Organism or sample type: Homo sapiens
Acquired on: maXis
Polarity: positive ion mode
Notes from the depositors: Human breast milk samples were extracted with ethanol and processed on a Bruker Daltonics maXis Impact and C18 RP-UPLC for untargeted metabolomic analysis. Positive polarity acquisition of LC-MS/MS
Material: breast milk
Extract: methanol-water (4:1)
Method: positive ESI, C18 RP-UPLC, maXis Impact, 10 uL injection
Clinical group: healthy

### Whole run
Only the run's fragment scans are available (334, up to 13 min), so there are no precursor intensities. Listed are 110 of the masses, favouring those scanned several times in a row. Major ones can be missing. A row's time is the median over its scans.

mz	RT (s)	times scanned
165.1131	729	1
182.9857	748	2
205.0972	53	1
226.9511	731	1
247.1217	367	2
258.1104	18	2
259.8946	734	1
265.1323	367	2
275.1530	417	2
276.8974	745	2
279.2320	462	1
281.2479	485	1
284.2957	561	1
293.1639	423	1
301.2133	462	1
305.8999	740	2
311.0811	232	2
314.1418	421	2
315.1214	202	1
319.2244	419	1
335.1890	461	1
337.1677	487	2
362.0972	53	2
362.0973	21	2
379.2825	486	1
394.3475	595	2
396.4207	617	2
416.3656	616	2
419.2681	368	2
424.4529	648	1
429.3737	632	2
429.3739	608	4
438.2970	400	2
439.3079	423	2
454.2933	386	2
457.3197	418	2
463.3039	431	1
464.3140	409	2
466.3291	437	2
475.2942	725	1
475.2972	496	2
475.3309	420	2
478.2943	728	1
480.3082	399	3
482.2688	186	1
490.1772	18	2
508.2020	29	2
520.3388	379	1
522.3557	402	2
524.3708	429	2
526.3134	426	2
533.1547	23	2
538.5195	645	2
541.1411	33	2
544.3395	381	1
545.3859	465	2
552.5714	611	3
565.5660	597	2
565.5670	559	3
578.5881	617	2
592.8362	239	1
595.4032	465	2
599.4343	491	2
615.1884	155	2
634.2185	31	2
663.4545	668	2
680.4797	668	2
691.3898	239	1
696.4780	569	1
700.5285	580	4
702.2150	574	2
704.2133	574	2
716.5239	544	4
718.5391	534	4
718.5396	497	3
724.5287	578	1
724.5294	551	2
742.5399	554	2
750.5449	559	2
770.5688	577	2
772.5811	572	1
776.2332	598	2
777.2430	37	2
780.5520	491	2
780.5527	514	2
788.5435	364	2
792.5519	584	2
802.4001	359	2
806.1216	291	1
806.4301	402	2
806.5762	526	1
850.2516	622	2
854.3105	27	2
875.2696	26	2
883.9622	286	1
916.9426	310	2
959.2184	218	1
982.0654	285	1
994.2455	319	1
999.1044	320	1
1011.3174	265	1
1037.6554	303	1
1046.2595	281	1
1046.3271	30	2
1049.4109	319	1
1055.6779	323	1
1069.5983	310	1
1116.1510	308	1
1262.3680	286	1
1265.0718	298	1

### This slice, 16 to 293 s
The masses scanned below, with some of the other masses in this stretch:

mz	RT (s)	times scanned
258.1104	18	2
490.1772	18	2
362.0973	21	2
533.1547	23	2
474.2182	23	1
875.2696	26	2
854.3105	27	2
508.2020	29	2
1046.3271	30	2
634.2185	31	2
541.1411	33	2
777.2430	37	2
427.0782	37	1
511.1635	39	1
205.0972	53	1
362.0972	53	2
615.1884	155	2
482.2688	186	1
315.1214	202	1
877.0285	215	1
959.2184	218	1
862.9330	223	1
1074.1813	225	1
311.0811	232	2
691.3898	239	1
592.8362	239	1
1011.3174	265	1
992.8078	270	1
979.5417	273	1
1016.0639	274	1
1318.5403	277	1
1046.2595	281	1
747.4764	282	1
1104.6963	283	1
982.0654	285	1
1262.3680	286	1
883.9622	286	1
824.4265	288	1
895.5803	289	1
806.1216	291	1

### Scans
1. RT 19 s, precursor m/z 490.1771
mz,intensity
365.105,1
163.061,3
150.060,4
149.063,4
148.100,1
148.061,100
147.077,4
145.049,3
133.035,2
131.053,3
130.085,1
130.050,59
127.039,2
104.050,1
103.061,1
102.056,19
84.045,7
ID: Reads as magnesium adduct ion (MgC17H30N4O11+). Confidence 0.56.

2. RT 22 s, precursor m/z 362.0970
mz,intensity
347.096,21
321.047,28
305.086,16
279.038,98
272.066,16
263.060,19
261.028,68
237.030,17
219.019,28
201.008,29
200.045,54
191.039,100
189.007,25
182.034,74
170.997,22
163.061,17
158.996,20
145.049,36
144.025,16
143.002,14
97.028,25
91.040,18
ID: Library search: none. No formula scored well. Mass differences fit C6H10O5 to 200.045, C6H12O6 to 182.034. Fragments with one fitting formula: 91.040 C3H7O3+.

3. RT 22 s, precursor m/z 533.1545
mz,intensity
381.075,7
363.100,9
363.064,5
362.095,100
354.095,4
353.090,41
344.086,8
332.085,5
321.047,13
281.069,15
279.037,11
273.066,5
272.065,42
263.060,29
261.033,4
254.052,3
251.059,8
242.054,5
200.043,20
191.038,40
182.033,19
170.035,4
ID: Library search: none. Candidate ion formulas, none certain: C20H29N4O11S+, score 0.12. Mass differences fit C6H12O6 to 353.090.

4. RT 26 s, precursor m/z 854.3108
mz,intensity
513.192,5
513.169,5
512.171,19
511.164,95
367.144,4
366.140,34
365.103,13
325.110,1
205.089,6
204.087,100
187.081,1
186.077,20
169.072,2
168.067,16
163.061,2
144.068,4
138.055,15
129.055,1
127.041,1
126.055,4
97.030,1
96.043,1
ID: C32H56NO25+; most likely C32H55NO25 as [M+H]+. No structure assigned. Confidence 0.80. Class: Organooxygen compounds. This scan alone may not settle the call.
Fragment ions: 511.164 C20H31O15+; 366.140 C14H24NO10+; 365.103 C21H17O6+; 204.087 C8H14NO5+; 186.077 C8H12NO4+; 168.067 C8H10NO3+; 138.055 C7H8NO2+
Candidates for C32H55NO25 [M+H]+, with the chance of each: CC(=O)NC1C(OC2C(CO)OC(OC3C(CO)OC(O)C(O)C3O)C(O)C2O)OC(CO)C(OC2OC(CO)C(O)C(O)C2O)C1OC1OC(C)C(O)C(O)C1O, p=0.04; Glycan LNFP III, CC(=O)NC1C(OC2C(O)C(CO)OC(OC3C(CO)OC(O)C(O)C3O)C2O)OC(CO)C(OC2OC(CO)C(O)C(O)C2O)C1OC1OC(C)C(O)C(O)C1O, p=0.04; Glycan LNFP I, CC(=O)NC1C(OC2C(O)C(CO)OC(OC3C(CO)OC(O)C(O)C3O)C2O)OC(CO)C(O)C1OC1OC(CO)C(O)C(O)C1OC1OC(C)C(O)C(O)C1O, p=0.03; Lacto-N-fucopentaose-2, CC(=O)NC1C(OC2C(O)C(CO)OC(OC(C(O)CO)C(O)C(O)C=O)C2O)OC(CO)C(OC2OC(C)C(O)C(O)C2O)C1OC1OC(CO)C(O)C(O)C1O, p=0.03; CC(=O)NC1C(OC2C(O)C(CO)OC(OC3C(CO)OC(O)C(O)C3O)C2O)OC(CO)C(OC2OC(C)C(O)C(O)C2O)C1OC1OC(CO)C(O)C(O)C1O, p=0.03; other, p=0.83

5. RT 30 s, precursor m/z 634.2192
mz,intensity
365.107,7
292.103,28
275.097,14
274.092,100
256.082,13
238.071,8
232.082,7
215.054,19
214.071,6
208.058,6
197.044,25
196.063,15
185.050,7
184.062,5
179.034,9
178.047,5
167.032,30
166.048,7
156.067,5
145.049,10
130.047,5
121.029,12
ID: Tentatively Glycan 3'-Sialyllactose, CC(=O)NC1C(O)CC(OC2C(O)C(CO)OC(OC3C(CO)OC(O)C(O)C3O)C2O)(C(=O)O)OC1C(O)C(O)CO or a related isomer (C23H39NO19, [M+H]+). Confidence 0.51.
Fragment ions: 365.107 C14H21O11+; 292.103 C11H18NO8+; 274.092 C11H16NO7+; 256.082 C11H14NO6+; 238.071 C11H12NO5+; 232.082 C9H14NO6+; 214.071 C9H12NO5+; 197.044 C9H9O5+; 184.062 C8H10NO4+; 179.034 C9H7O4+; 145.049 C6H9O4+; 121.029 C7H5O2+

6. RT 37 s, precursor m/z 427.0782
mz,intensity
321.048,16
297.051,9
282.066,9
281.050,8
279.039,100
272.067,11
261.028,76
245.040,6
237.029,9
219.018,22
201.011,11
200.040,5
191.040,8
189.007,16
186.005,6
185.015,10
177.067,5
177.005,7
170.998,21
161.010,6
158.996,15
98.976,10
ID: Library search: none. Candidate ion formulas, none certain: C12H21N4O9P2+, score 0.29.

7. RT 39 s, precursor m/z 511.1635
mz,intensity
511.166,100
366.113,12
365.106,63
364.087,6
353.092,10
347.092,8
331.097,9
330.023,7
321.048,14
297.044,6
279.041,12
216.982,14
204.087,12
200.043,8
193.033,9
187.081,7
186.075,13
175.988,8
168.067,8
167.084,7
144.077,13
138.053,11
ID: Ion formula C18H32NaO15+; adduct and structure open. This scan alone may not settle the call. Confidence 0.93.
Fragment ions: 511.166 precursor; 365.106 C12H22NaO11+; 353.092 C9H21O14+; 297.044 C7H14NaO11+; 193.033 C4H10NaO7+

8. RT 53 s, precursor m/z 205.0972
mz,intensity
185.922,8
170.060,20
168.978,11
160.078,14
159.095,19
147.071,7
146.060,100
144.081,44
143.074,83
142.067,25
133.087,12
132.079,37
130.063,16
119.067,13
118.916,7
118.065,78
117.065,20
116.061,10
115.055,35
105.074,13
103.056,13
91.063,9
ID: C11H13N2O2+; most likely C11H12N2O2 as [M+H]+. No structure assigned. This scan alone may not settle the call. Confidence 0.92.
Fragment ions: 170.060 C11H8NO+ loss of H2O + NH3; 146.060 C9H8NO+ loss of C2H5NO; 144.081 C10H10N+ loss of CH3NO2; 143.074 C10H9N+•; 118.065 C8H8N+ loss of C3H5NO2; 115.055 C9H7+ loss of C2H6N2O2

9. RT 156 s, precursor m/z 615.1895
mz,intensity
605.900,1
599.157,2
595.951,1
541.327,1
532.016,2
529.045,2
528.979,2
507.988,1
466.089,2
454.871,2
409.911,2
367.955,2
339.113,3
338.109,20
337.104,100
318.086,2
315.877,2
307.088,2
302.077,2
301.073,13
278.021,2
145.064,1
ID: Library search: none. No formula scored well.

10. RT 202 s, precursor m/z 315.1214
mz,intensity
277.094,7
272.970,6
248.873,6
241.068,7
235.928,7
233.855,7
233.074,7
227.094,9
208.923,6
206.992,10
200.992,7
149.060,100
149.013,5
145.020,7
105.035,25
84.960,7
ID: [M+H]+ of C18H18O5; best candidate, uncertain: Diethylene glycol dibenzoate, O=C(OCCOCCOC(=O)c1ccccc1)c1ccccc1. Confidence 0.70.
Fragment ions: 149.060 C9H9O2+
Candidates for C18H18O5 [M+H]+, with the chance of each: Diethylene glycol dibenzoate, O=C(OCCOCCOC(=O)c1ccccc1)c1ccccc1, p=0.70; other, p=0.30

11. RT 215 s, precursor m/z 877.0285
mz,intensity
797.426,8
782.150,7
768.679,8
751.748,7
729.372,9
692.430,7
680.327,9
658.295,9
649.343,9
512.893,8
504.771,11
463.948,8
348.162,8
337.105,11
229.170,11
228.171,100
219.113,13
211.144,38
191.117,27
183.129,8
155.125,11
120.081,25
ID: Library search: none. No formula scored well. Fragments with one fitting formula: 120.081 C8H10N+.

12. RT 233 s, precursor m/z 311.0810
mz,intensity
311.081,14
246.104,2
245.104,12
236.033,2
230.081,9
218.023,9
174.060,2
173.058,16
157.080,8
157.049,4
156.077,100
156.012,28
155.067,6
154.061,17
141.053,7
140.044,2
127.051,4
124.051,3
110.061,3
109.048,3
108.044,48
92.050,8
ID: Likely Sulfadimethoxine, COc1cc(NS(=O)(=O)c2ccc(N)cc2)nc(OC)n1 (C12H14N4O4S, [M+H]+). Confidence 0.78. Class: Benzene and substituted derivatives.
Fragment ions: 311.081 precursor; 245.104 C12H13N4O2+ loss of H2O2S; 218.023 C6H8N3O4S+ from *S(=O)(=O)Nc1cc(OC)nc(OC)n1; 173.058 C9H7N3O+•; 156.077 C6H10N3O2+ from *Nc1cc(OC)nc(OC)n1; 156.012 C6H6NO2S+ from *S(=O)(=O)c1ccc(N)cc1; 154.061 C6H8N3O2+ from *Nc1cc(OC)nc(OC)n1; 127.051 C5H7N2O2+; 108.044 C6H6NO+; 92.050 C6H6N+ from *c1ccc(N)cc1
Candidates for C12H14N4O4S [M+H]+, with the chance of each: Sulfadimethoxine, COc1cc(NS(=O)(=O)c2ccc(N)cc2)nc(OC)n1, p=0.78; sulphamoprine, COc1cc(OC)nc(NS(=O)(=O)c2ccc(N)cc2)n1, p=0.09; Sulfadoxine, COc1ncnc(NS(=O)(=O)c2ccc(N)cc2)c1OC, p=0.05; other, p=0.08

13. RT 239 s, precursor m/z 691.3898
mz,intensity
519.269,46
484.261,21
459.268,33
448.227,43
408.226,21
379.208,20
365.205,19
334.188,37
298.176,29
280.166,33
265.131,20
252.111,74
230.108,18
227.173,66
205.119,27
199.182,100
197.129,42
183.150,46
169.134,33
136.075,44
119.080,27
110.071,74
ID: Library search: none. No formula scored well. Fragments with one fitting formula: 169.134 C9H17N2O+, 110.071 C5H8N3+.

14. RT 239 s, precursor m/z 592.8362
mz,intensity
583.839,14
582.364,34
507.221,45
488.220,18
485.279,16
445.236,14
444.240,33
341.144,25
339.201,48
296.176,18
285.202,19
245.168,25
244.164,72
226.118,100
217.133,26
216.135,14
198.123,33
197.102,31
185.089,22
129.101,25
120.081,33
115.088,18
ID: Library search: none. No formula scored well. Fragments with one fitting formula: 120.081 C8H10N+.

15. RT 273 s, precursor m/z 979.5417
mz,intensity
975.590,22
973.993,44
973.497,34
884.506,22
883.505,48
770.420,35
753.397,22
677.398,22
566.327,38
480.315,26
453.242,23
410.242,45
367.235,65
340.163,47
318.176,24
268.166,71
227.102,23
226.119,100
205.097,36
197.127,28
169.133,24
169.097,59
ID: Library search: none. No formula scored well.

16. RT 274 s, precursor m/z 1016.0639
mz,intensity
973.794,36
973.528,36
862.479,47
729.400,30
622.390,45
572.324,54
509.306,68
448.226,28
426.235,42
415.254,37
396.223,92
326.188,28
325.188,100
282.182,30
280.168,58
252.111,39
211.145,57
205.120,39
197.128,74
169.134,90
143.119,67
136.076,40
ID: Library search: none. No formula scored well. Fragments with one fitting formula: 143.119 C7H15N2O+, 136.076 C8H10NO+.

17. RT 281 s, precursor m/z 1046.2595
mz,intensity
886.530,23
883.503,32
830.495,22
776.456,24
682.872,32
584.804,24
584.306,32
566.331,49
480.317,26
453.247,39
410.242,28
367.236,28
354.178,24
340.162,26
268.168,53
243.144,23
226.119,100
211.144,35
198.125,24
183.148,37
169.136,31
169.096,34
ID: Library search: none. No formula scored well.

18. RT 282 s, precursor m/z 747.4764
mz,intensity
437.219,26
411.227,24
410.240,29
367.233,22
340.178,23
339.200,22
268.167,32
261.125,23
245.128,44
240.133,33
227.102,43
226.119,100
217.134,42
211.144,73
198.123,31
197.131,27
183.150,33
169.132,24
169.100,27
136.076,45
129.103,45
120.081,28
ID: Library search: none. No formula scored well. Fragments with one fitting formula: 129.103 C6H13N2O+, 120.081 C8H10N+.

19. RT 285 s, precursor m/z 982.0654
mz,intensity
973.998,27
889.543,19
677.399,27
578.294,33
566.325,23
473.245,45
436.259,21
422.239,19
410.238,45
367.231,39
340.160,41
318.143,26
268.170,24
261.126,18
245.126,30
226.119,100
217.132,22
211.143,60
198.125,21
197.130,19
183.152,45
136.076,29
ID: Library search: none. No formula scored well. Fragments with one fitting formula: 136.076 C8H10NO+.

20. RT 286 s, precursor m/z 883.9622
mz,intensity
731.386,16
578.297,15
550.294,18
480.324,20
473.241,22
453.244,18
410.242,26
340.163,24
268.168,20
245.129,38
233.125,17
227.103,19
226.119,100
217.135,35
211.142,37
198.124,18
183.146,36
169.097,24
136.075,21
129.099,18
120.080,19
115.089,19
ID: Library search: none. No formula scored well. Fragments with one fitting formula: 169.097 C8H13N2O2+, 120.080 C8H10N+.

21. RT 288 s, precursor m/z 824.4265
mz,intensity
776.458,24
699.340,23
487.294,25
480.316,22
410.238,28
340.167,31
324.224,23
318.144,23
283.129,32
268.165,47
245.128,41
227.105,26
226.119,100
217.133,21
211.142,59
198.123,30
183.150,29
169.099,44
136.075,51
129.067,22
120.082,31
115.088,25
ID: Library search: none. No formula scored well. Fragments with one fitting formula: 120.082 C8H10N+, 115.088 C5H11N2O+.

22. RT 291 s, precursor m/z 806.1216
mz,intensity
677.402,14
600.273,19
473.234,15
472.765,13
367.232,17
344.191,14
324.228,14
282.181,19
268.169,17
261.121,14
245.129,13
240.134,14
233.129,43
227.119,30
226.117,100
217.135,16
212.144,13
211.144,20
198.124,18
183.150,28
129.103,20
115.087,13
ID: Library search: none. No formula scored well. Fragments with one fitting formula: 129.103 C6H13N2O+, 115.087 C5H11N2O+.

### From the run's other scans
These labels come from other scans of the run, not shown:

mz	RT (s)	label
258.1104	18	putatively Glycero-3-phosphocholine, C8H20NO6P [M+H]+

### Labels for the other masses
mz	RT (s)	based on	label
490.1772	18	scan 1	probably a magnesium adduct ion
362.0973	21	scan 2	unknown
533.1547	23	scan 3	unknown
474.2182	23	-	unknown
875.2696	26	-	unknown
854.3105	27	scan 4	probably C32H55NO25 [M+H]+
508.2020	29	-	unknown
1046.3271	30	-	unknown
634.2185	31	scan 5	tentatively Glycan 3'-Sialyllactose or an isomer, C23H39NO19 [M+H]+
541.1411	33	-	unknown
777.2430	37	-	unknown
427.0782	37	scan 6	unknown
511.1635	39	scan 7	probably C18H32NaO15+
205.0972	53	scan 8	probably C11H12N2O2 [M+H]+
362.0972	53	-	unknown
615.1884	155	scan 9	unknown
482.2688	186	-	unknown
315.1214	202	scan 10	tentatively Diethylene glycol dibenzoate, C18H18O5 [M+H]+, usually a lab contaminant
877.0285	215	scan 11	unknown
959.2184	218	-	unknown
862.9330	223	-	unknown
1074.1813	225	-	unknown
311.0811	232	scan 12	likely Sulfadimethoxine, C12H14N4O4S [M+H]+, often an added standard
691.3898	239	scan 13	unknown
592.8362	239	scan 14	unknown
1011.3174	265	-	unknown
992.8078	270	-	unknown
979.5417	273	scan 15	unknown
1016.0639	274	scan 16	unknown
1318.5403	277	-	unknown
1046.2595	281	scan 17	unknown
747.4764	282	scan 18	unknown
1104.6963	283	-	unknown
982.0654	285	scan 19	unknown
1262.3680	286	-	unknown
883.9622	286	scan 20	unknown
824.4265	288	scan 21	unknown
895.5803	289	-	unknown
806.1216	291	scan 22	unknown